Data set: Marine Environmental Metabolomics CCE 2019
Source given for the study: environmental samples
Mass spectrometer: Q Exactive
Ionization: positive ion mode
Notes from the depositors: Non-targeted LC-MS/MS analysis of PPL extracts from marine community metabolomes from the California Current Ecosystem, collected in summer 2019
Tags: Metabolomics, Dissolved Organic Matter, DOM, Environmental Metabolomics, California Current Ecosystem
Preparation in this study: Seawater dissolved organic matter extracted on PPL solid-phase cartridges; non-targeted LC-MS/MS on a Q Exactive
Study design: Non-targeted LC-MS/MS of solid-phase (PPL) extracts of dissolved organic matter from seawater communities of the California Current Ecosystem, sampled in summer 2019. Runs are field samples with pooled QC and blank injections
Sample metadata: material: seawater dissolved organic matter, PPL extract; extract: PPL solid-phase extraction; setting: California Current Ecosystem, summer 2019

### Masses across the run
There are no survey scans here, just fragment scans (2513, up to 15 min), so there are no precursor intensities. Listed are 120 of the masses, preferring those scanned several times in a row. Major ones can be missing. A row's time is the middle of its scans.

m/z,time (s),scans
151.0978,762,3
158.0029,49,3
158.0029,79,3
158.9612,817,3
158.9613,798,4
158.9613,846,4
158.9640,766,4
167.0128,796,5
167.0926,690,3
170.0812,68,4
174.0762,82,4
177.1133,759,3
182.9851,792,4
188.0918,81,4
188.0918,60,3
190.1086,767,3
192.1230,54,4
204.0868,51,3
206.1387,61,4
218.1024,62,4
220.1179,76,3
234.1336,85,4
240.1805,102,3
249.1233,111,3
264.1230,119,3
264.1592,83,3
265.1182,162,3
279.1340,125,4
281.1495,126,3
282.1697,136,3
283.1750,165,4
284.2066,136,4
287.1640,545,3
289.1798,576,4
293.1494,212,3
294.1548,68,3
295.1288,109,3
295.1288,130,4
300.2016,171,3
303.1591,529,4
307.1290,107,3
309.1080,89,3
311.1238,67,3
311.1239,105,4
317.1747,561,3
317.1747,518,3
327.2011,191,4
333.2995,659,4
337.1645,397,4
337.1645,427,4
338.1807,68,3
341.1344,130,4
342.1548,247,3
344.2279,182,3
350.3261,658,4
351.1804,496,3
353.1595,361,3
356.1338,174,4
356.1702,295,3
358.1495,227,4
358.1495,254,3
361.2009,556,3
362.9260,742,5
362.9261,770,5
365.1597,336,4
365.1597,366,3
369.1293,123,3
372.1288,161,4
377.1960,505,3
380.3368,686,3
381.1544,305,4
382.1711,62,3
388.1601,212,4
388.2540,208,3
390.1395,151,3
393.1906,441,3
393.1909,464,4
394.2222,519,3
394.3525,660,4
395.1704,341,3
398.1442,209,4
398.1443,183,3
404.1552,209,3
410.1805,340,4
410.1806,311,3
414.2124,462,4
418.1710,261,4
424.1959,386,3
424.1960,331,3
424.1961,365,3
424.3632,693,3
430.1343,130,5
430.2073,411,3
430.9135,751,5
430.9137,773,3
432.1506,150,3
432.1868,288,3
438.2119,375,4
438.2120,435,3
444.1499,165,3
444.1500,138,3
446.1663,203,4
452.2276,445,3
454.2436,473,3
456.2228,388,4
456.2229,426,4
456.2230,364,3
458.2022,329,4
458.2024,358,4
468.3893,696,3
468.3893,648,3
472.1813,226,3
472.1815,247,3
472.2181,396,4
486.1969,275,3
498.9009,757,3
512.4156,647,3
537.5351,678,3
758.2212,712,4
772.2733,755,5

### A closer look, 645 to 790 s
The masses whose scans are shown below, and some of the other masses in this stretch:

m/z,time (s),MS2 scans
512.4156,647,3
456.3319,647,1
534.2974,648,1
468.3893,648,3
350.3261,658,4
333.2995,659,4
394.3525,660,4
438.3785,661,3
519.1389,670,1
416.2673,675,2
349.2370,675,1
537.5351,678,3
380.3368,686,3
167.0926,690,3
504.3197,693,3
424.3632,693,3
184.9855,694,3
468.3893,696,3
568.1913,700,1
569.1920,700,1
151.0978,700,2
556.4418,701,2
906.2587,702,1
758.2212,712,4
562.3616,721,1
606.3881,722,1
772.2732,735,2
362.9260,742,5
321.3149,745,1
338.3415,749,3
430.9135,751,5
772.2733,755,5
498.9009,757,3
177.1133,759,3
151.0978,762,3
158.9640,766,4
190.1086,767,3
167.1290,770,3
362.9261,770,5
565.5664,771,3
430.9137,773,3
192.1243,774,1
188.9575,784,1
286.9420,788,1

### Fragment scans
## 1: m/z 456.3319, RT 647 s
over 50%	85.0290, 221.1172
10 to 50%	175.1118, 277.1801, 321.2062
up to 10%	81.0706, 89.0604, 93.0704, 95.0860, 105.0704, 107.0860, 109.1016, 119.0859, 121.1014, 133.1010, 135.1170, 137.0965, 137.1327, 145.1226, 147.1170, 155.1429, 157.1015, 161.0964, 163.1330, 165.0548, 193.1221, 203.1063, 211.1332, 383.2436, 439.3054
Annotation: Best ion formula, uncertain: C25H46NO6+. Confidence 0.88.
Peaks: m/z 81.0706 C6H9+; m/z 85.0290 C4H5O2+; m/z 95.0860 C7H11+; m/z 133.1010 C10H13+; m/z 137.0965 C9H13O+; m/z 145.1226 C8H17O2+; m/z 155.1429 C10H19O+; m/z 161.0964 C11H13O+; m/z 163.1330 C8H19O3+; m/z 175.1118 C12H15O+; m/z 193.1221 C12H17O2+; m/z 203.1063 C13H15O2+; m/z 221.1172 C13H17O3+; m/z 439.3054 C25H43O6+ (loss of NH3)

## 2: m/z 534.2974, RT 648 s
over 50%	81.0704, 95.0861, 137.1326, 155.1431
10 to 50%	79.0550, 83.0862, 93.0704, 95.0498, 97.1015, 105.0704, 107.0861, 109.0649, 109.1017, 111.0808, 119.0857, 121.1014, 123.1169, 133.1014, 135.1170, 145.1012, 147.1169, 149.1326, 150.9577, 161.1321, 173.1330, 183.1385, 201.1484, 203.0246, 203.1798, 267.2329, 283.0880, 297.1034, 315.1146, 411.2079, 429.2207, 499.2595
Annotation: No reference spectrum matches. No formula scored well. Small ions: 173.1330 C13H17+, 155.1431 C10H19O+, 149.1326 C11H17+, 147.1169 C11H15+, 145.1012 C11H13+, 137.1326 C10H17+, 135.1170 C10H15+, 133.1014 C10H13+, 123.1169 C9H15+, 121.1014 C9H13+, 119.0857 C9H11+, 111.0808 C7H11O+, 109.1017 C8H13+, 109.0649 C7H9O+, 107.0861 C8H11+, 105.0704 C8H9+, 97.1015 C7H13+, 95.0861 C7H11+, 95.0498 C6H7O+, 93.0704 C7H9+, 83.0862 C6H11+, 81.0704 C6H9+, 79.0550 C6H7+.

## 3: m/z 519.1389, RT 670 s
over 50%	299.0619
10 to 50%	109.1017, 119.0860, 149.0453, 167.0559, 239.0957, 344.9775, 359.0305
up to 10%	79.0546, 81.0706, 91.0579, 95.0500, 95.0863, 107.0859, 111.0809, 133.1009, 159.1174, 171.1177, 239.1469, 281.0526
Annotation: Likely siloxane background ion. Confidence 0.95.

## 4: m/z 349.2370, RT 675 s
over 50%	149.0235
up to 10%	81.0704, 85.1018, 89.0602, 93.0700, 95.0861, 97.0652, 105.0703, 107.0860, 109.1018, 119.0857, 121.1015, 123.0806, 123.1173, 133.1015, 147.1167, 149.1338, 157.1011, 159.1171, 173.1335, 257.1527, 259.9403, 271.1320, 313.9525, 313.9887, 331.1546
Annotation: Ion C21H33O4+, likely [M+H]+ of C21H32O4; structure open. Confidence 0.86.
Peaks: m/z 81.0704 C6H9+; m/z 85.1018 C6H13+; m/z 95.0861 C7H11+; m/z 107.0860 C8H11+; m/z 109.1018 C8H13+; m/z 119.0857 C9H11+; m/z 121.1015 C9H13+; m/z 149.0235 C8H5O3+

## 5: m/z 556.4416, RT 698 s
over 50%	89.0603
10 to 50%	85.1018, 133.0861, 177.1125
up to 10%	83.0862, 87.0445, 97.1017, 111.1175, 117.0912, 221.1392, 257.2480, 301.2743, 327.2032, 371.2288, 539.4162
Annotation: Composition C28H62NO9+; not identified further. Confidence 1.00.
Peaks: m/z 85.1018 C6H13+; m/z 87.0445 C4H7O2+; m/z 89.0603 C4H9O2+; m/z 97.1017 C7H13+; m/z 117.0912 C6H13O2+; m/z 133.0861 C6H13O3+; m/z 177.1125 C8H17O4+; m/z 257.2480 C16H33O2+; m/z 371.2288 C16H35O9+; m/z 539.4162 C28H59O9+ (loss of NH3)

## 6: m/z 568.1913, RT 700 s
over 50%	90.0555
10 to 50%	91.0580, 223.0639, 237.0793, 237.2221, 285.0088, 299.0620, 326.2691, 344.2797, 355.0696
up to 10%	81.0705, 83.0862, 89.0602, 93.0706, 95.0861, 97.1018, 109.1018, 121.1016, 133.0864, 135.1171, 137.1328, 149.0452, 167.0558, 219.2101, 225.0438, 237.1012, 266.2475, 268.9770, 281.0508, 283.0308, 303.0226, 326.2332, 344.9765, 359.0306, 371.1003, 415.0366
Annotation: Likely siloxane background ion. A better scan would help confirm this. Confidence 0.93.

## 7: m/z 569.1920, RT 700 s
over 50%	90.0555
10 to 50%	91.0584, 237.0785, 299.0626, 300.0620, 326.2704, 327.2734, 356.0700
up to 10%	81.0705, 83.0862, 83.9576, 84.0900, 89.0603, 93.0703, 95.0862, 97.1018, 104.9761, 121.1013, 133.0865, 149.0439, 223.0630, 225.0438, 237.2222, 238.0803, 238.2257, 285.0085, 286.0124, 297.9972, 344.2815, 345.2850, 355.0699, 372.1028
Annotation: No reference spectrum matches. No formula scored well. Small ions: 133.0865 C6H13O3+, 121.1013 C9H13+, 97.1018 C7H13+, 90.0555 C3H8NO2+, 89.0603 C4H9O2+, 83.0862 C6H11+, 81.0705 C6H9+.

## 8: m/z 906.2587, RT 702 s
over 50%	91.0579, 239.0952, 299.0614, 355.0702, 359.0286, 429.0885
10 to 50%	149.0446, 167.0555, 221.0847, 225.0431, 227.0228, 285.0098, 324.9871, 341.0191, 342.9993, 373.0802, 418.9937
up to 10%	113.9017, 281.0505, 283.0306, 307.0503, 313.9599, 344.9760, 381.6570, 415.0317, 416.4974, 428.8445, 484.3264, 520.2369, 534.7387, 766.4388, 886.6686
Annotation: Likely siloxane background ion. Confidence 0.95.

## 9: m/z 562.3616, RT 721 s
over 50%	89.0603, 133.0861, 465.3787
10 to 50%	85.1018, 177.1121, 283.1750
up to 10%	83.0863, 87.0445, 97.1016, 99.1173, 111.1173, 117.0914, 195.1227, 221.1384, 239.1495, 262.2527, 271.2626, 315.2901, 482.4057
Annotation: Ion C25H56NO10S+, likely [M+NH4]+ of C25H52O10S; structure open. Confidence 0.92. Likely class: Organic sulfuric acids and derivatives.
Chance of each structure for C25H52O10S [M+NH4]+: CCCCCCCCCCCCCOCCOCCOCCOCCOCCOCCOS(=O)(=O)O (0.47); not listed (0.53)
Peaks: m/z 85.1018 C6H13+; m/z 89.0603 C4H9O2+; m/z 117.0914 C6H13O2+; m/z 133.0861 C6H13O3+; m/z 177.1121 C8H17O4+; m/z 283.1750 C12H27O7+; m/z 465.3787 C25H53O7+ (loss of H3NO3S)

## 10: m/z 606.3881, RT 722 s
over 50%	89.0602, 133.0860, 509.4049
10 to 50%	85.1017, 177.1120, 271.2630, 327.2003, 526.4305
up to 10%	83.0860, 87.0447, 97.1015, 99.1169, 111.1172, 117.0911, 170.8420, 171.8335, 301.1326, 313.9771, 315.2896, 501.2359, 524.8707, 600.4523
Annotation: Ion C27H60NO11S+, likely [M+NH4]+ of C27H56O11S; structure open. Confidence 0.92.
Chance of each structure for C27H56O11S [M+NH4]+: CCCCCCCCCCCCCOCCOCCOCCOCCOCCOCCOCCOS(=O)(=O)O (0.47); not listed (0.53)
Peaks: m/z 83.0860 C6H11+; m/z 85.1017 C6H13+; m/z 87.0447 C4H7O2+; m/z 89.0602 C4H9O2+; m/z 97.1015 C7H13+; m/z 117.0911 C6H13O2+; m/z 133.0860 C6H13O3+; m/z 177.1120 C8H17O4+; m/z 271.2630 C17H35O2+; m/z 315.2896 C19H39O3+; m/z 327.2003 C18H31O3S+; m/z 509.4049 C27H57O8+ (loss of H3NO3S)

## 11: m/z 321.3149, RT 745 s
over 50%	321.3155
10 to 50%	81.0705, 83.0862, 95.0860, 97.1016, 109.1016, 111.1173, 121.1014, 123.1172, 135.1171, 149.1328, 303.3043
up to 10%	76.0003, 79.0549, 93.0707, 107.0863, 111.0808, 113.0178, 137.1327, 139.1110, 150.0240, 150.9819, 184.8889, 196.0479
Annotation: Composition C22H41O+; not identified further. Confidence 1.00.
Peaks: m/z 79.0549 C6H7+; m/z 81.0705 C6H9+; m/z 83.0862 C6H11+; m/z 93.0707 C7H9+; m/z 95.0860 C7H11+; m/z 97.1016 C7H13+; m/z 107.0863 C8H11+; m/z 109.1016 C8H13+; m/z 111.0808 C7H11O+; m/z 111.1173 C8H15+; m/z 121.1014 C9H13+; m/z 123.1172 C9H15+; m/z 135.1171 C10H15+; m/z 137.1327 C10H17+; m/z 149.1328 C11H17+; m/z 321.3155 C22H41O+ (precursor)

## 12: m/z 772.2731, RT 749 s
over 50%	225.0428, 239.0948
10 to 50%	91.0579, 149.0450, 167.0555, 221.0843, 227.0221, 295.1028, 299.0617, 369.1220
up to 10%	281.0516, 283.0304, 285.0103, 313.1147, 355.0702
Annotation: Likely siloxane background ion. Confidence 0.95.

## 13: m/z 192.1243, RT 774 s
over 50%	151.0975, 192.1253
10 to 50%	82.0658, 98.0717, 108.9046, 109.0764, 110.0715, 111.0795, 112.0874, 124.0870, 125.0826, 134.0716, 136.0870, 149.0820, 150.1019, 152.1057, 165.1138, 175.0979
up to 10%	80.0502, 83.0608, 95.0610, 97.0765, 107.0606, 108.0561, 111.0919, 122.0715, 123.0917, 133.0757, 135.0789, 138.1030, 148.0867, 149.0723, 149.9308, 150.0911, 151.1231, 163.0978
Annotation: Composition C9H14N5+; not identified further. Confidence 1.00.
Peaks: m/z 80.0502 C5H6N+; m/z 82.0658 C5H8N+; m/z 83.0608 C4H7N2+; m/z 95.0610 C5H7N2+ (loss of C4H7N3); m/z 97.0765 C5H9N2+ (loss of C4H5N3); m/z 98.0717 C4H8N3+ (loss of C5H6N2); m/z 107.0606 C6H7N2+ (loss of C3H7N3); m/z 108.0561 C5H6N3+ (loss of C4H8N2); m/z 109.0764 C6H9N2+ (loss of C3H5N3); m/z 110.0715 C5H8N3+ (loss of C4H6N2); m/z 111.0919 C6H11N2+ (loss of C3H3N3); m/z 112.0874 C5H10N3+ (loss of C4H4N2); m/z 122.0715 C6H8N3+ (loss of C3H6N2); m/z 123.0917 C7H11N2+ (loss of C2H3N3); m/z 124.0870 C6H10N3+ (loss of C3H4N2); m/z 125.0826 C5H9N4+ (loss of C4H5N); m/z 133.0757 C8H9N2+ (loss of CH5N3); m/z 134.0716 C7H8N3+ (loss of C2H6N2); m/z 135.0789 C7H9N3+•; m/z 136.0870 C7H10N3+ (loss of C2H4N2); m/z 138.1030 C7H12N3+ (loss of C2H2N2); m/z 148.0867 C8H10N3+ (loss of CH4N2); m/z 149.0820 C7H9N4+ (loss of C2H5N); m/z 150.0911 C7H10N4+•; m/z 151.0975 C7H11N4+ (loss of C2H3N); m/z 152.1057 C7H12N4+•; m/z 163.0978 C8H11N4+ (loss of CH3N); m/z 165.1138 C8H13N4+ (loss of HCN); m/z 175.0979 C9H11N4+ (loss of NH3); m/z 192.1253 C9H14N5+ (precursor)

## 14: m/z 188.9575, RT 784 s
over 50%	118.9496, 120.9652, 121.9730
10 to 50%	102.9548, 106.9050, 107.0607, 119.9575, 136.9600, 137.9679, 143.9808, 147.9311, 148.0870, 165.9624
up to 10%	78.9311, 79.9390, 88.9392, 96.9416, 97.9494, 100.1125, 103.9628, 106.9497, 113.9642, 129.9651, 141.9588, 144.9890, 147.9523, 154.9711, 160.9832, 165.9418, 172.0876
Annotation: Likely inorganic or metal-containing ion. Confidence 0.80.

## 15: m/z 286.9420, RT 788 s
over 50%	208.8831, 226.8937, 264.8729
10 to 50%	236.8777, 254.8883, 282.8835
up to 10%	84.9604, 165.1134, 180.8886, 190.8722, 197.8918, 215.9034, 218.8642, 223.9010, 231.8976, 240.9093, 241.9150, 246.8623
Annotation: Likely inorganic or metal-containing ion. Confidence 0.80.

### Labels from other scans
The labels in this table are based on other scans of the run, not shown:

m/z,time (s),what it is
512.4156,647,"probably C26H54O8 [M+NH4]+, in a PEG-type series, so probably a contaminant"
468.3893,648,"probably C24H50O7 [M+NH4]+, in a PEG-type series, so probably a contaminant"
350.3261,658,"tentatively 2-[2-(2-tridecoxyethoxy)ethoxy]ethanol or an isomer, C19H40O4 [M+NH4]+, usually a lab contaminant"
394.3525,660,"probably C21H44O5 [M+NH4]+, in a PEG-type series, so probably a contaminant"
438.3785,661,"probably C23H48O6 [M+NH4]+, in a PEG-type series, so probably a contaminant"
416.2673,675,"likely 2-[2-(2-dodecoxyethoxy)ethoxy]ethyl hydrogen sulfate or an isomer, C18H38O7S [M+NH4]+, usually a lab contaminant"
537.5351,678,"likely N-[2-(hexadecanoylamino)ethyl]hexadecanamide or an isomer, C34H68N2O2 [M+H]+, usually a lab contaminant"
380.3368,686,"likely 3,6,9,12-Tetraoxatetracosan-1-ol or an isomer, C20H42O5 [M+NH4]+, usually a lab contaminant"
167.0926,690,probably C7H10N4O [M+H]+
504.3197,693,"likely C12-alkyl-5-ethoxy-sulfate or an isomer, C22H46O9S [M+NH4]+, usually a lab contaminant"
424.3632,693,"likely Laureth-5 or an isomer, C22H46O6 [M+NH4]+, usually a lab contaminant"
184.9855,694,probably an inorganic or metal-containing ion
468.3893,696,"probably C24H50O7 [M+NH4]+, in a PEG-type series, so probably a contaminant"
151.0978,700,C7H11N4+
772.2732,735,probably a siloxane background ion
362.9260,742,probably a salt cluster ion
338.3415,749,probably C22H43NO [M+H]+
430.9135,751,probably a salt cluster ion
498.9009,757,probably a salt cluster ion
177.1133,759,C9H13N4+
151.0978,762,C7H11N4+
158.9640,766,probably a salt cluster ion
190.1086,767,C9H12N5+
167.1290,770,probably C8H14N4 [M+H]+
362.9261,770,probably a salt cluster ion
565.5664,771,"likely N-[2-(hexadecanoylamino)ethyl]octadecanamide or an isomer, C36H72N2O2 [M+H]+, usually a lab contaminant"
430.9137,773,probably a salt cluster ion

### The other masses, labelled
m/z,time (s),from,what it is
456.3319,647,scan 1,tentatively C25H46NO6+
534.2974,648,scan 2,not assigned
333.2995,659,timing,"probably [M+H]+ of the molecule that gives 350.3261 (tentatively 2-[2-(2-tridecoxyethoxy)ethoxy]ethanol or an isomer), usually a lab contaminant"
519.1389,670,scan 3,probably a siloxane background ion
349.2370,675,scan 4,probably C21H32O4 [M+H]+
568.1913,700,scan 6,probably a siloxane background ion
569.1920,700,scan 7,not assigned
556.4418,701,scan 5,"C28H62NO9+, in a PEG-type series, so probably a contaminant"
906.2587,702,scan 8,probably a siloxane background ion
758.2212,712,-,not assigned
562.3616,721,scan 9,"probably C25H52O10S [M+NH4]+, in a PEG-type series, so probably a contaminant"
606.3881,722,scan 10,"probably C27H56O11S [M+NH4]+, in a PEG-type series, so probably a contaminant"
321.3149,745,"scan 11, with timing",probably [M+H-NH3]+ of the molecule that gives 338.3415 (C22H43NO)
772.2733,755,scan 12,probably a siloxane background ion
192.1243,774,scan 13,C9H14N5+
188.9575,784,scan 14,probably an inorganic or metal-containing ion
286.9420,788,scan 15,probably an inorganic or metal-containing ion

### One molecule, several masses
- At 658 s, 2 masses probably come from one molecule, tentatively 2-[2-(2-tridecoxyethoxy)ethoxy]ethanol or an isomer (C19H40O4), usually a lab contaminant: 350.3261 [M+NH4]+ and 333.2995 [M+H]+.
- At 749 s, 2 masses probably come from one molecule, C22H43NO: 338.3415 [M+H]+ and 321.3149 [M+H-NH3]+.